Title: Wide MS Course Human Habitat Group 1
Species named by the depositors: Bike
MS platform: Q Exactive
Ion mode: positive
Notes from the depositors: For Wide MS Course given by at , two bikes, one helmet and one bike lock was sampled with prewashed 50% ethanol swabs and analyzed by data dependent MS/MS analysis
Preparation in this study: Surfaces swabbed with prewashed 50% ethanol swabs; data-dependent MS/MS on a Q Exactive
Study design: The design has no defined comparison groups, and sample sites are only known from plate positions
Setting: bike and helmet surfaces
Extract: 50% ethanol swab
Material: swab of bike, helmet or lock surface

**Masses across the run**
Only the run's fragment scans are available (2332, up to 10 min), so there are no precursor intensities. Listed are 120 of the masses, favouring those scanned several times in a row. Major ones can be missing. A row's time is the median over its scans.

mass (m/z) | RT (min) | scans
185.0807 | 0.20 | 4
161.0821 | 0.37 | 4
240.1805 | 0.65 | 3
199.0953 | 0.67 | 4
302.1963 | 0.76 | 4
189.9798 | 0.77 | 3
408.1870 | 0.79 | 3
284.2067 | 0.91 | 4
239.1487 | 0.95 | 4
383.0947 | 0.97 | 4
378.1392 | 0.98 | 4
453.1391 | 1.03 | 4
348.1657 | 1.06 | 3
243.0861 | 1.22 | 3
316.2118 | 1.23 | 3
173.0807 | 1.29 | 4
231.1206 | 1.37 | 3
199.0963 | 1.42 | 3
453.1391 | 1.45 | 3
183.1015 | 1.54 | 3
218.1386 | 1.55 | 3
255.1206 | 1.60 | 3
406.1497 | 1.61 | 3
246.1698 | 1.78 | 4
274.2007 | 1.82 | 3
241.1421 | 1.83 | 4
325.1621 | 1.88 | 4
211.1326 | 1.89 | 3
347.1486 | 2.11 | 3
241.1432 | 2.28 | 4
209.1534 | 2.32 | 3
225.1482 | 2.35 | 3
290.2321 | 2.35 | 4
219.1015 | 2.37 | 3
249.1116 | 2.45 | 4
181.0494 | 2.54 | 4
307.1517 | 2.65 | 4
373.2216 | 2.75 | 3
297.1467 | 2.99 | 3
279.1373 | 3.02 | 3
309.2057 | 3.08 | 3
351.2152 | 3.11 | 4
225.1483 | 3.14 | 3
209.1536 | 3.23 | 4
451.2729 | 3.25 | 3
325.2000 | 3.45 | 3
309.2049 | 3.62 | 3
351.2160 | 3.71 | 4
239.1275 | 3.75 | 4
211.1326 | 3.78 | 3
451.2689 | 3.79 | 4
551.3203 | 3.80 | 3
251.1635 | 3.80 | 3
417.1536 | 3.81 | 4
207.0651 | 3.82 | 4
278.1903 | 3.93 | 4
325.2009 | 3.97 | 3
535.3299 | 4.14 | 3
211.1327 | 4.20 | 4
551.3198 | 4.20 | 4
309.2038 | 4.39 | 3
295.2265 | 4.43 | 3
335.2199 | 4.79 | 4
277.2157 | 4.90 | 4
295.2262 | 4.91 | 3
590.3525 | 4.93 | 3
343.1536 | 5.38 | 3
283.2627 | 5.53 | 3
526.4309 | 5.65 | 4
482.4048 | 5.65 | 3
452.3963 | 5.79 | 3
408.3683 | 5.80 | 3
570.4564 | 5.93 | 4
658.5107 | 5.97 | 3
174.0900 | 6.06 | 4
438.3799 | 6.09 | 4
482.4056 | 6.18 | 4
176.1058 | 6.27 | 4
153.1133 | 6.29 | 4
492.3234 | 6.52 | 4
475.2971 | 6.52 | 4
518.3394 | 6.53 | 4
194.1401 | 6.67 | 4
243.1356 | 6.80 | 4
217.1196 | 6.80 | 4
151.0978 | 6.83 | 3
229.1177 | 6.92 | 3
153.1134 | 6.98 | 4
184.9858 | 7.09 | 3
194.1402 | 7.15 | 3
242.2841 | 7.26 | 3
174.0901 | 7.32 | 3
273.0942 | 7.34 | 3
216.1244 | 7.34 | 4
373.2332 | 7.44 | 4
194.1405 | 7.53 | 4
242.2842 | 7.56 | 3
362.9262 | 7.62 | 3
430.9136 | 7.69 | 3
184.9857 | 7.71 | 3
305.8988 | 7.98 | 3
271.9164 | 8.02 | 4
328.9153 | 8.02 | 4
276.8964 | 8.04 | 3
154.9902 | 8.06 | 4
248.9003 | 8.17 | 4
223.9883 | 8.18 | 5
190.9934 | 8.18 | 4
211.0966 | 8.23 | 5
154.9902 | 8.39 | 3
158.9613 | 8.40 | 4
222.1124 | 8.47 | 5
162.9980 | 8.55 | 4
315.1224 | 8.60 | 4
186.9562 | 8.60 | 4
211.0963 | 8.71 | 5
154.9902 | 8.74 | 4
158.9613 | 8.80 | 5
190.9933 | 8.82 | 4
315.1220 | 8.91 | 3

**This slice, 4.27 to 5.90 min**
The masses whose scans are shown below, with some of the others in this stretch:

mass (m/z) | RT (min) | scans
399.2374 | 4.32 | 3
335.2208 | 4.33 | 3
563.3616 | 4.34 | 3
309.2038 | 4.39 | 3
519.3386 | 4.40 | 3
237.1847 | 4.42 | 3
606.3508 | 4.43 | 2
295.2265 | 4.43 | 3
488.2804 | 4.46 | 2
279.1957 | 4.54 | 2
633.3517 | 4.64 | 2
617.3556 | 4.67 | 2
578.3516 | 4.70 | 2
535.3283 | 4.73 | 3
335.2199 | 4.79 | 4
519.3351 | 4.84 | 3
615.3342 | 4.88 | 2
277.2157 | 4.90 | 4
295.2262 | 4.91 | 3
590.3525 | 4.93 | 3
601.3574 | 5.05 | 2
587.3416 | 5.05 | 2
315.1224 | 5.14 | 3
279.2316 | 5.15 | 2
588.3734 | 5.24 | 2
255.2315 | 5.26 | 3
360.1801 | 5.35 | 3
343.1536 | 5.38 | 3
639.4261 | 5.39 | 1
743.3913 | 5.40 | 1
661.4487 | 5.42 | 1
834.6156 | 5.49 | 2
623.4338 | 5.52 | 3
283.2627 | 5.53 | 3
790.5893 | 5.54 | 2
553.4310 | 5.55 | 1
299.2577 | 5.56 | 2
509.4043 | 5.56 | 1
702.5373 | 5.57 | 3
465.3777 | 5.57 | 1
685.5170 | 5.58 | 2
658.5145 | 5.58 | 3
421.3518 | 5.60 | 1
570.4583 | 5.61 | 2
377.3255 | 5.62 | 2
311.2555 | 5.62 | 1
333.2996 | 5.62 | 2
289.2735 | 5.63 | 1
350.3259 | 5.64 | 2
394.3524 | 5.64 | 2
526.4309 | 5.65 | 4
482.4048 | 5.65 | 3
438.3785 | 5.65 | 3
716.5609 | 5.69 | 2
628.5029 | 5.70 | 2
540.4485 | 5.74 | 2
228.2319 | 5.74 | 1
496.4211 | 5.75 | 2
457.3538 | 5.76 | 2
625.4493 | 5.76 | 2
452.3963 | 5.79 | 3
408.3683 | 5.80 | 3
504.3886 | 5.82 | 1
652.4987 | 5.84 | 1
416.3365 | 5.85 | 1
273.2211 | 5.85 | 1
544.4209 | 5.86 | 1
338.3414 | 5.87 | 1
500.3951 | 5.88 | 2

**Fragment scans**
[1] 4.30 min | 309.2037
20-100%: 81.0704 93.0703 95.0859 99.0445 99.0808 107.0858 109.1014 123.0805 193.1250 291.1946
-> Mass differences fit H2O to 291.1946. Small ions: 109.1014 C8H13+, 107.0858 C8H11+, 99.0808 C6H11O+, 99.0445 C5H7O2+, 95.0859 C7H11+, 93.0703 C7H9+, 81.0704 C6H9+. No formula scored well. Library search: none.

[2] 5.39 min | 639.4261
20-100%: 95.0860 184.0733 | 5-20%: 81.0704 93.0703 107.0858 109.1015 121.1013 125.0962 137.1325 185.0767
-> Small ions: 137.1325 C10H17+, 109.1015 C8H13+, 107.0858 C8H11+, 95.0860 C7H11+, 93.0703 C7H9+, 81.0704 C6H9+. No formula scored well. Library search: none. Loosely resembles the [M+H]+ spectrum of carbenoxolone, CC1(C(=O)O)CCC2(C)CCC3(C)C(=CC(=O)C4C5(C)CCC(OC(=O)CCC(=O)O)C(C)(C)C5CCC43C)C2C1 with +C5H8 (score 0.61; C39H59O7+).

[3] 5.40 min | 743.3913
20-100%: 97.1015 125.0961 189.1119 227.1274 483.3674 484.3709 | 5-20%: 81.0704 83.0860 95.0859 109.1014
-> Small ions: 109.1014 C8H13+, 97.1015 C7H13+, 95.0859 C7H11+, 83.0860 C6H11+, 81.0704 C6H9+. Ranked ion formulas (unconfirmed): C41H60O10P+, score 0.23. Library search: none.

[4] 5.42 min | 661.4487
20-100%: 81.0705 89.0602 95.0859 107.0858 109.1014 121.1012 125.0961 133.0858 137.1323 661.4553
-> Best ion formula, uncertain: C35H65O11+. This scan alone may not settle the call.
Structure candidates for C35H64O11 [M+H]+, most likely first:
- CCCCCCCCCc1ccc(OCCOCCOCCOCCOCCOCCOCCOCCOCCOCCO)cc1 0.15
- CC(C)C(C)CC(C)(C)c1ccc(OCCOCCOCCOCCOCCOCCOCCOCCOCCOCCO)cc1 0.04
- other 0.81
Annotated peaks:
- m/z 661.4553 C35H65O11+ precursor
- m/z 137.1323 C10H17+
- m/z 109.1014 C8H13+
- m/z 107.0858 C8H11+
- m/z 95.0859 C7H11+
- m/z 89.0602 C4H9O2+
- m/z 81.0705 C6H9+

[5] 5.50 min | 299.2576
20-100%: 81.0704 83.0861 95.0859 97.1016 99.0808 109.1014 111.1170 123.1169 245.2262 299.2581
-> Composition C18H35O3+; not identified further.
Annotated peaks:
- m/z 299.2581 C18H35O3+ precursor
- m/z 245.2262 C18H29+ (loss of 3 H2O)
- m/z 123.1169 C9H15+
- m/z 111.1170 C8H15+
- m/z 109.1014 C8H13+
- m/z 99.0808 C6H11O+
- m/z 97.1016 C7H13+
- m/z 95.0859 C7H11+
- m/z 83.0861 C6H11+
- m/z 81.0704 C6H9+

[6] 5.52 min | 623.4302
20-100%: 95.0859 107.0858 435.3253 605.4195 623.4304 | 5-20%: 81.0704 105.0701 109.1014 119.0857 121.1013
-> Composition C39H59O6+; not identified further.
Annotated peaks:
- m/z 623.4304 C39H59O6+ precursor
- m/z 605.4195 C39H57O5+ (loss of H2O)
- m/z 435.3253 C30H43O2+
- m/z 119.0857 C9H11+
- m/z 109.1014 C8H13+
- m/z 107.0858 C8H11+
- m/z 105.0701 C8H9+
- m/z 95.0859 C7H11+
- m/z 81.0704 C6H9+

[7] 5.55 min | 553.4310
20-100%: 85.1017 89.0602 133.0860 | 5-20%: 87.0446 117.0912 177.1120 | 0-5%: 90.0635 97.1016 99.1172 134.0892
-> Composition C29H61O9+; not identified further.
Annotated peaks:
- m/z 177.1120 C8H17O4+
- m/z 117.0912 C6H13O2+
- m/z 99.1172 C7H15+
- m/z 89.0602 C4H9O2+
- m/z 87.0446 C4H7O2+
- m/z 85.1017 C6H13+

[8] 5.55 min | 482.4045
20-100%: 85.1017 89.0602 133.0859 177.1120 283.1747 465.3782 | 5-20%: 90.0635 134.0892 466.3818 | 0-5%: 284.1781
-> Likely formula C25H52O7 ([M+NH4]+, ion C25H56NO7+). Class: Organooxygen compounds.
Annotated peaks:
- m/z 465.3782 C25H53O7+ (loss of NH3)
- m/z 283.1747 C12H27O7+
- m/z 85.1017 C6H13+

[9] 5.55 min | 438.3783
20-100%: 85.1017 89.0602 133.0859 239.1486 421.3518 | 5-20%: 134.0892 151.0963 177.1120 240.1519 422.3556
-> Likely formula C23H48O6 ([M+NH4]+, ion C23H52NO6+).
Annotated peaks:
- m/z 421.3518 C23H49O6+ (loss of NH3)
- m/z 239.1486 C10H23O6+
- m/z 151.0963 C6H15O4+
- m/z 85.1017 C6H13+

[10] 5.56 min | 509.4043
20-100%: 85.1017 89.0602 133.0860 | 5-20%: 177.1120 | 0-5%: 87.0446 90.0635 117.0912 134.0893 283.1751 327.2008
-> Likely formula C27H56O8 ([M+H]+, ion C27H57O8+).
Structure candidates for C27H56O8 [M+H]+, most likely first:
- CCCCCCCCCCCCCOCCOCCOCCOCCOCCOCCOCCO 0.13
- CC(C)CCCCCCCCCCOCCOCCOCCOCCOCCOCCOCCO 0.09
- other 0.78
Annotated peaks:
- m/z 327.2008 C14H31O8+
- m/z 117.0912 C6H13O2+
- m/z 85.1017 C6H13+

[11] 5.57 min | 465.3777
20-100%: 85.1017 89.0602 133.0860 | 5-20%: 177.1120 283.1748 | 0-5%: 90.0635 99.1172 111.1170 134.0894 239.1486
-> Appears at about the same time as scan 8, and together they fit one molecule, C25H52O7, as [M+NH4]+ there and [M+H]+ here. That would make the ion C25H53O7+.
Annotated peaks:
- m/z 283.1748 C12H27O7+
- m/z 239.1486 C10H23O6+
- m/z 85.1017 C6H13+

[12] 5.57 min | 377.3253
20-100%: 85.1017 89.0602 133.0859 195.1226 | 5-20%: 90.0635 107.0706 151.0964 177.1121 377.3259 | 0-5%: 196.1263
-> Composition C21H45O5+; not identified further.
Annotated peaks:
- m/z 377.3259 C21H45O5+ precursor
- m/z 195.1226 C8H19O5+
- m/z 151.0964 C6H15O4+
- m/z 107.0706 C4H11O3+
- m/z 85.1017 C6H13+

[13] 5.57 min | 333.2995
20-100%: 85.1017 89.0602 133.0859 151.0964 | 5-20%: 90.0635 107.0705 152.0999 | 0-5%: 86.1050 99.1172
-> Composition C19H41O4+; not identified further.
Annotated peaks:
- m/z 151.0964 C6H15O4+
- m/z 107.0705 C4H11O3+
- m/z 99.1172 C7H15+
- m/z 85.1017 C6H13+

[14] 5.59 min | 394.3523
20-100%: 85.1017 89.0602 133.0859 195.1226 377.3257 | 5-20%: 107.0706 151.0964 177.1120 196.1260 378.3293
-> Likely formula C21H44O5 ([M+NH4]+, ion C21H48NO5+).
Annotated peaks:
- m/z 377.3257 C21H45O5+ (loss of NH3)
- m/z 195.1226 C8H19O5+
- m/z 151.0964 C6H15O4+
- m/z 107.0706 C4H11O3+
- m/z 85.1017 C6H13+

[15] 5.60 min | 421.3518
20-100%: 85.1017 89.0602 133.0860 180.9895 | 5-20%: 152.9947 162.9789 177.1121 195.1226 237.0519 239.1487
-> Comes out with scan 9, and the two masses fit one molecule, C23H48O6, as [M+NH4]+ there and [M+H]+ here. So this ion is probably C23H49O6+.
Annotated peaks:
- m/z 239.1487 C10H23O6+
- m/z 195.1226 C8H19O5+
- m/z 85.1017 C6H13+

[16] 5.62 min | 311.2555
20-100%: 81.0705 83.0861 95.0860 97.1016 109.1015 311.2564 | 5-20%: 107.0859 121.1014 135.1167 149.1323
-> Likely formula C17H36O3 ([M+Na]+, ion C17H36NaO3+). This ion alone may not settle the call.
Annotated peaks:
- m/z 311.2564 C17H36NaO3+ precursor
- m/z 149.1323 C11H17+
- m/z 135.1167 C10H15+
- m/z 109.1015 C8H13+
- m/z 107.0859 C8H11+
- m/z 97.1016 C7H13+
- m/z 95.0860 C7H11+
- m/z 83.0861 C6H11+
- m/z 81.0705 C6H9+

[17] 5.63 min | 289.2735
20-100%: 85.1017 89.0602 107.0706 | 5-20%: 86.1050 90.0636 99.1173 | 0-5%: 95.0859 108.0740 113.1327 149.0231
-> Appears at about the same time as scan 16, and together they fit one molecule, C17H36O3, as [M+Na]+ there and [M+H]+ here. That would make the ion C17H37O3+.
Structure candidates for C17H36O3 [M+H]+, most likely first:
- 2-(2-tridecoxyethoxy)ethanol, CCCCCCCCCCCCCOCCOCCO 0.10
- other 0.90
Annotated peaks:
- m/z 107.0706 C4H11O3+
- m/z 99.1173 C7H15+
- m/z 85.1017 C6H13+

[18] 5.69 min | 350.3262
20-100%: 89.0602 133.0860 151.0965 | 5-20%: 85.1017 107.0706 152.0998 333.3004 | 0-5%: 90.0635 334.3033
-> Tentatively 2-[2-(2-tridecoxyethoxy)ethoxy]ethanol, CCCCCCCCCCCCCOCCOCCOCCO or a related isomer (C19H40O4, [M+NH4]+).
Annotated peaks:
- m/z 333.3004 C19H41O4+ (loss of NH3)
- m/z 151.0965 C6H15O4+
- m/z 107.0706 C4H11O3+
- m/z 85.1017 C6H13+

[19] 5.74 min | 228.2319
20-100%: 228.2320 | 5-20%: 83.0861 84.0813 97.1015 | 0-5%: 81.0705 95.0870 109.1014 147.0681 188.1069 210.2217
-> Likely formula C14H29NO ([M+H]+, ion C14H30NO+).
Structure candidates for C14H29NO [M+H]+, most likely first:
- N-tetradecylidenehydroxylamine, CCCCCCCCCCCCCC=NO 0.19
- other 0.81
Annotated peaks:
- m/z 228.2320 C14H30NO+ precursor
- m/z 210.2217 C14H28N+ (loss of H2O)
- m/z 109.1014 C8H13+
- m/z 97.1015 C7H13+
- m/z 84.0813 C5H10N+
- m/z 83.0861 C6H11+
- m/z 81.0705 C6H9+

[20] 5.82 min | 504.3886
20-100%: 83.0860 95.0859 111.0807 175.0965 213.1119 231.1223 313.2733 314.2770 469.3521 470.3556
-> Likely formula C27H50O7 ([M+NH4]+, ion C27H54NO7+).
Annotated peaks:
- m/z 469.3521 C27H49O6+ (loss of H2O + NH3)
- m/z 313.2733 C19H37O3+
- m/z 231.1223 C11H19O5+
- m/z 213.1119 C11H17O4+
- m/z 175.0965 C8H15O4+
- m/z 111.0807 C7H11O+
- m/z 95.0859 C7H11+
- m/z 83.0860 C6H11+

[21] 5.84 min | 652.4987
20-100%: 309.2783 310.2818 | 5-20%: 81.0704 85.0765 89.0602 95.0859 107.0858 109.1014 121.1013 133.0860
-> Composition C34H70NO10+; not identified further. This ion alone may not settle the call.
Annotated peaks:
- m/z 309.2783 C20H37O2+
- m/z 109.1014 C8H13+
- m/z 107.0858 C8H11+
- m/z 95.0859 C7H11+
- m/z 81.0704 C6H9+

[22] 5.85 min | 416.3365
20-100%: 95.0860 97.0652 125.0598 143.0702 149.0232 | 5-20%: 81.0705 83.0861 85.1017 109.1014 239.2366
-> Composition C23H46NO5+; not identified further. Class: Fatty Acyls.
Annotated peaks:
- m/z 239.2366 C16H31O+
- m/z 143.0702 C7H11O3+
- m/z 125.0598 C7H9O2+
- m/z 109.1014 C8H13+
- m/z 97.0652 C6H9O+
- m/z 95.0860 C7H11+
- m/z 85.1017 C6H13+
- m/z 83.0861 C6H11+
- m/z 81.0705 C6H9+

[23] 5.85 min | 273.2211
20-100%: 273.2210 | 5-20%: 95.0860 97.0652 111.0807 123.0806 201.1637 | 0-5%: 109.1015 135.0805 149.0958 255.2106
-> Likely formula C19H28O ([M+H]+, ion C19H29O+).
Annotated peaks:
- m/z 273.2210 C19H29O+ precursor
- m/z 255.2106 C19H27+ (loss of H2O)
- m/z 201.1637 C15H21+ (loss of C4H8O)
- m/z 111.0807 C7H11O+
- m/z 109.1015 C8H13+
- m/z 97.0652 C6H9O+
- m/z 95.0860 C7H11+

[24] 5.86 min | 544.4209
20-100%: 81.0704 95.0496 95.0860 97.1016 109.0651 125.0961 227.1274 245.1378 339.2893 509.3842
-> Composition C30H58NO7+; not identified further.
Annotated peaks:
- m/z 509.3842 C30H53O6+ (loss of H2O + NH3)
- m/z 339.2893 C21H39O3+
- m/z 245.1378 C12H21O5+
- m/z 227.1274 C12H19O4+
- m/z 109.0651 C7H9O+
- m/z 97.1016 C7H13+
- m/z 95.0860 C7H11+
- m/z 95.0496 C6H7O+
- m/z 81.0704 C6H9+

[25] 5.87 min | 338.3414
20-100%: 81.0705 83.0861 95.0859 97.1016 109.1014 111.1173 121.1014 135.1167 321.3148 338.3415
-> Composition C22H44NO+; not identified further.
Annotated peaks:
- m/z 338.3415 C22H44NO+ precursor
- m/z 321.3148 C22H41O+ (loss of NH3)
- m/z 135.1167 C10H15+
- m/z 111.1173 C8H15+
- m/z 109.1014 C8H13+
- m/z 97.1016 C7H13+
- m/z 95.0859 C7H11+
- m/z 83.0861 C6H11+
- m/z 81.0705 C6H9+

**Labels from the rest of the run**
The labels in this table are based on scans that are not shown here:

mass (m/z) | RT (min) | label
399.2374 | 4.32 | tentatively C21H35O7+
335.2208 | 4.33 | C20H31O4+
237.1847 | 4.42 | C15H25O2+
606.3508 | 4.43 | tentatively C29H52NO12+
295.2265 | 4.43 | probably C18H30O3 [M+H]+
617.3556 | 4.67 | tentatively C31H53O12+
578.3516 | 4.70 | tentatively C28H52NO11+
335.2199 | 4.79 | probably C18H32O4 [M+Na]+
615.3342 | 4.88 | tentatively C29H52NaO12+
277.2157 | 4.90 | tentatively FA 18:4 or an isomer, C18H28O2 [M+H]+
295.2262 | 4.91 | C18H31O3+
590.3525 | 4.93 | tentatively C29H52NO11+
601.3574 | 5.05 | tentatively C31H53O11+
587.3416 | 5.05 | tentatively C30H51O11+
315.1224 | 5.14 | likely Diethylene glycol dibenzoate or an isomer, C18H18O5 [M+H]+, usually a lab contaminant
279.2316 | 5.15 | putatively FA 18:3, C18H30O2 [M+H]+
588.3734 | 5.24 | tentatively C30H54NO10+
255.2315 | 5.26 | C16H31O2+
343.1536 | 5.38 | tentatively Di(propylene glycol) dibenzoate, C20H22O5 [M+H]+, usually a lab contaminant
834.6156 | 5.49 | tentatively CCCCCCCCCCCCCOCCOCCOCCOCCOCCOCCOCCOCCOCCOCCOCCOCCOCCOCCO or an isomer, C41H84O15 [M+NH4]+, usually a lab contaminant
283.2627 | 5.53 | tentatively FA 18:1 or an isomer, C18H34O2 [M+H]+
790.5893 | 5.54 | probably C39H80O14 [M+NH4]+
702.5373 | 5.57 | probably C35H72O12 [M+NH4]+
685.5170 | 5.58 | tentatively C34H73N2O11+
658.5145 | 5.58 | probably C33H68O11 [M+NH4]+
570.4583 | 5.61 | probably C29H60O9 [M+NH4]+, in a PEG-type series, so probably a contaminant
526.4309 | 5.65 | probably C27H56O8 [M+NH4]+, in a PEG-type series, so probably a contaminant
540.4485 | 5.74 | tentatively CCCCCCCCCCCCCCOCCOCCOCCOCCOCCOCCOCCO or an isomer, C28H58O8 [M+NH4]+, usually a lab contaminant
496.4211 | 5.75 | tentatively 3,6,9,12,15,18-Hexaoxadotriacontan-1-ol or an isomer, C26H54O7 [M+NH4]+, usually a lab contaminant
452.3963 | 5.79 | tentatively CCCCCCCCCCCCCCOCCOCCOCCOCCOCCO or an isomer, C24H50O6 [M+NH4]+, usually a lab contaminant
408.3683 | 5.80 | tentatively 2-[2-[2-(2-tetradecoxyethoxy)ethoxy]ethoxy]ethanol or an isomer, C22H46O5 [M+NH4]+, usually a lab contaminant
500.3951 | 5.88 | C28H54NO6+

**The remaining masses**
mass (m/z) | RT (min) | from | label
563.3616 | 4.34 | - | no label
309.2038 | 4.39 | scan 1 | no label
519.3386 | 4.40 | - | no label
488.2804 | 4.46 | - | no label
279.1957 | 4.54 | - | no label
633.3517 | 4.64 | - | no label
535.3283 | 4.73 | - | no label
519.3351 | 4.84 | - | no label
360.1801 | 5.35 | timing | probably [M+NH4]+ of the molecule that gives 343.1536 (tentatively Di(propylene glycol) dibenzoate), usually a lab contaminant
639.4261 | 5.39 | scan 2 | no label
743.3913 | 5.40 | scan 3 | no label
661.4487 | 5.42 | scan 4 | tentatively C35H65O11+
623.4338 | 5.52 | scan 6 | C39H59O6+
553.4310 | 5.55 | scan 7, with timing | probably [M+H]+ of the molecule that gives 570.4583 (C29H60O9), in a PEG-type series, so probably a contaminant
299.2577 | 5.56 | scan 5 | C18H35O3+
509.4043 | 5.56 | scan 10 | probably C27H56O8 [M+H]+, in a PEG-type series, so probably a contaminant
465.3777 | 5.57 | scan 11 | probably C25H52O7 [M+H]+, in a PEG-type series, so probably a contaminant
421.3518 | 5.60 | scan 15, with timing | probably [M+H]+ of the molecule that gives 438.3785 (C23H48O6), in a PEG-type series, so probably a contaminant
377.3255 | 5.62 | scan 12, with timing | probably [M+H]+ of the molecule that gives 394.3524 (C21H44O5), in a PEG-type series, so probably a contaminant
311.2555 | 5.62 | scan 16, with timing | probably [M+Na]+ of the molecule that gives 289.2735 (C17H36O3), in a PEG-type series, so probably a contaminant
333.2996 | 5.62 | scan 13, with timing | probably [M+H]+ of the molecule that gives 350.3259 (tentatively 2-[2-(2-tridecoxyethoxy)ethoxy]ethanol or an isomer), usually a lab contaminant
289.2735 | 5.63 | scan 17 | probably C17H36O3 [M+H]+, in a PEG-type series, so probably a contaminant
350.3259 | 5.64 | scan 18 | tentatively 2-[2-(2-tridecoxyethoxy)ethoxy]ethanol or an isomer, C19H40O4 [M+NH4]+, usually a lab contaminant
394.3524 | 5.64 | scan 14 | probably C21H44O5 [M+NH4]+, in a PEG-type series, so probably a contaminant
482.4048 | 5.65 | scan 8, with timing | probably [M+NH4]+ of the molecule that gives 465.3777 (C25H52O7), in a PEG-type series, so probably a contaminant
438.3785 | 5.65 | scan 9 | probably C23H48O6 [M+NH4]+, in a PEG-type series, so probably a contaminant
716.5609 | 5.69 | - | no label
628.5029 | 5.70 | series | likely an ethoxylated polymer, in a series with steps of C2H4O
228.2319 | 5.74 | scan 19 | probably C14H29NO [M+H]+
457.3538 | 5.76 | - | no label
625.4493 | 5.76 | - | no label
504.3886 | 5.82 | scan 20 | probably C27H50O7 [M+NH4]+
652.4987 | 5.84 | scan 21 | probably C34H70NO10+
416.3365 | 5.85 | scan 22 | C23H46NO5+
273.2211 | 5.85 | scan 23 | probably C19H28O [M+H]+
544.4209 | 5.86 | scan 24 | C30H58NO7+
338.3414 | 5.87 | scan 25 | C22H44NO+

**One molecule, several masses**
- At 5.38 min, 2 masses probably come from one molecule, tentatively Di(propylene glycol) dibenzoate (C20H22O5), usually a lab contaminant: 343.1536 [M+H]+ and 360.1801 [M+NH4]+.
- At 5.57 min, 2 masses probably come from one molecule, C25H52O7, in a PEG-type series, so probably a contaminant: 465.3777 [M+H]+ and 482.4048 [M+NH4]+.
- At 5.61 min, 2 masses probably come from one molecule, C29H60O9, in a PEG-type series, so probably a contaminant: 570.4583 [M+NH4]+ and 553.4310 [M+H]+.
- At 5.63 min, 2 masses probably come from one molecule, C17H36O3, in a PEG-type series, so probably a contaminant: 289.2735 [M+H]+ and 311.2555 [M+Na]+.
- At 5.64 min, 2 masses probably come from one molecule, tentatively 2-[2-(2-tridecoxyethoxy)ethoxy]ethanol or an isomer (C19H40O4), usually a lab contaminant: 350.3259 [M+NH4]+ and 333.2996 [M+H]+.
- At 5.64 min, 2 masses probably come from one molecule, C21H44O5, in a PEG-type series, so probably a contaminant: 394.3524 [M+NH4]+ and 377.3255 [M+H]+.
- At 5.65 min, 2 masses probably come from one molecule, C23H48O6, in a PEG-type series, so probably a contaminant: 438.3785 [M+NH4]+ and 421.3518 [M+H]+.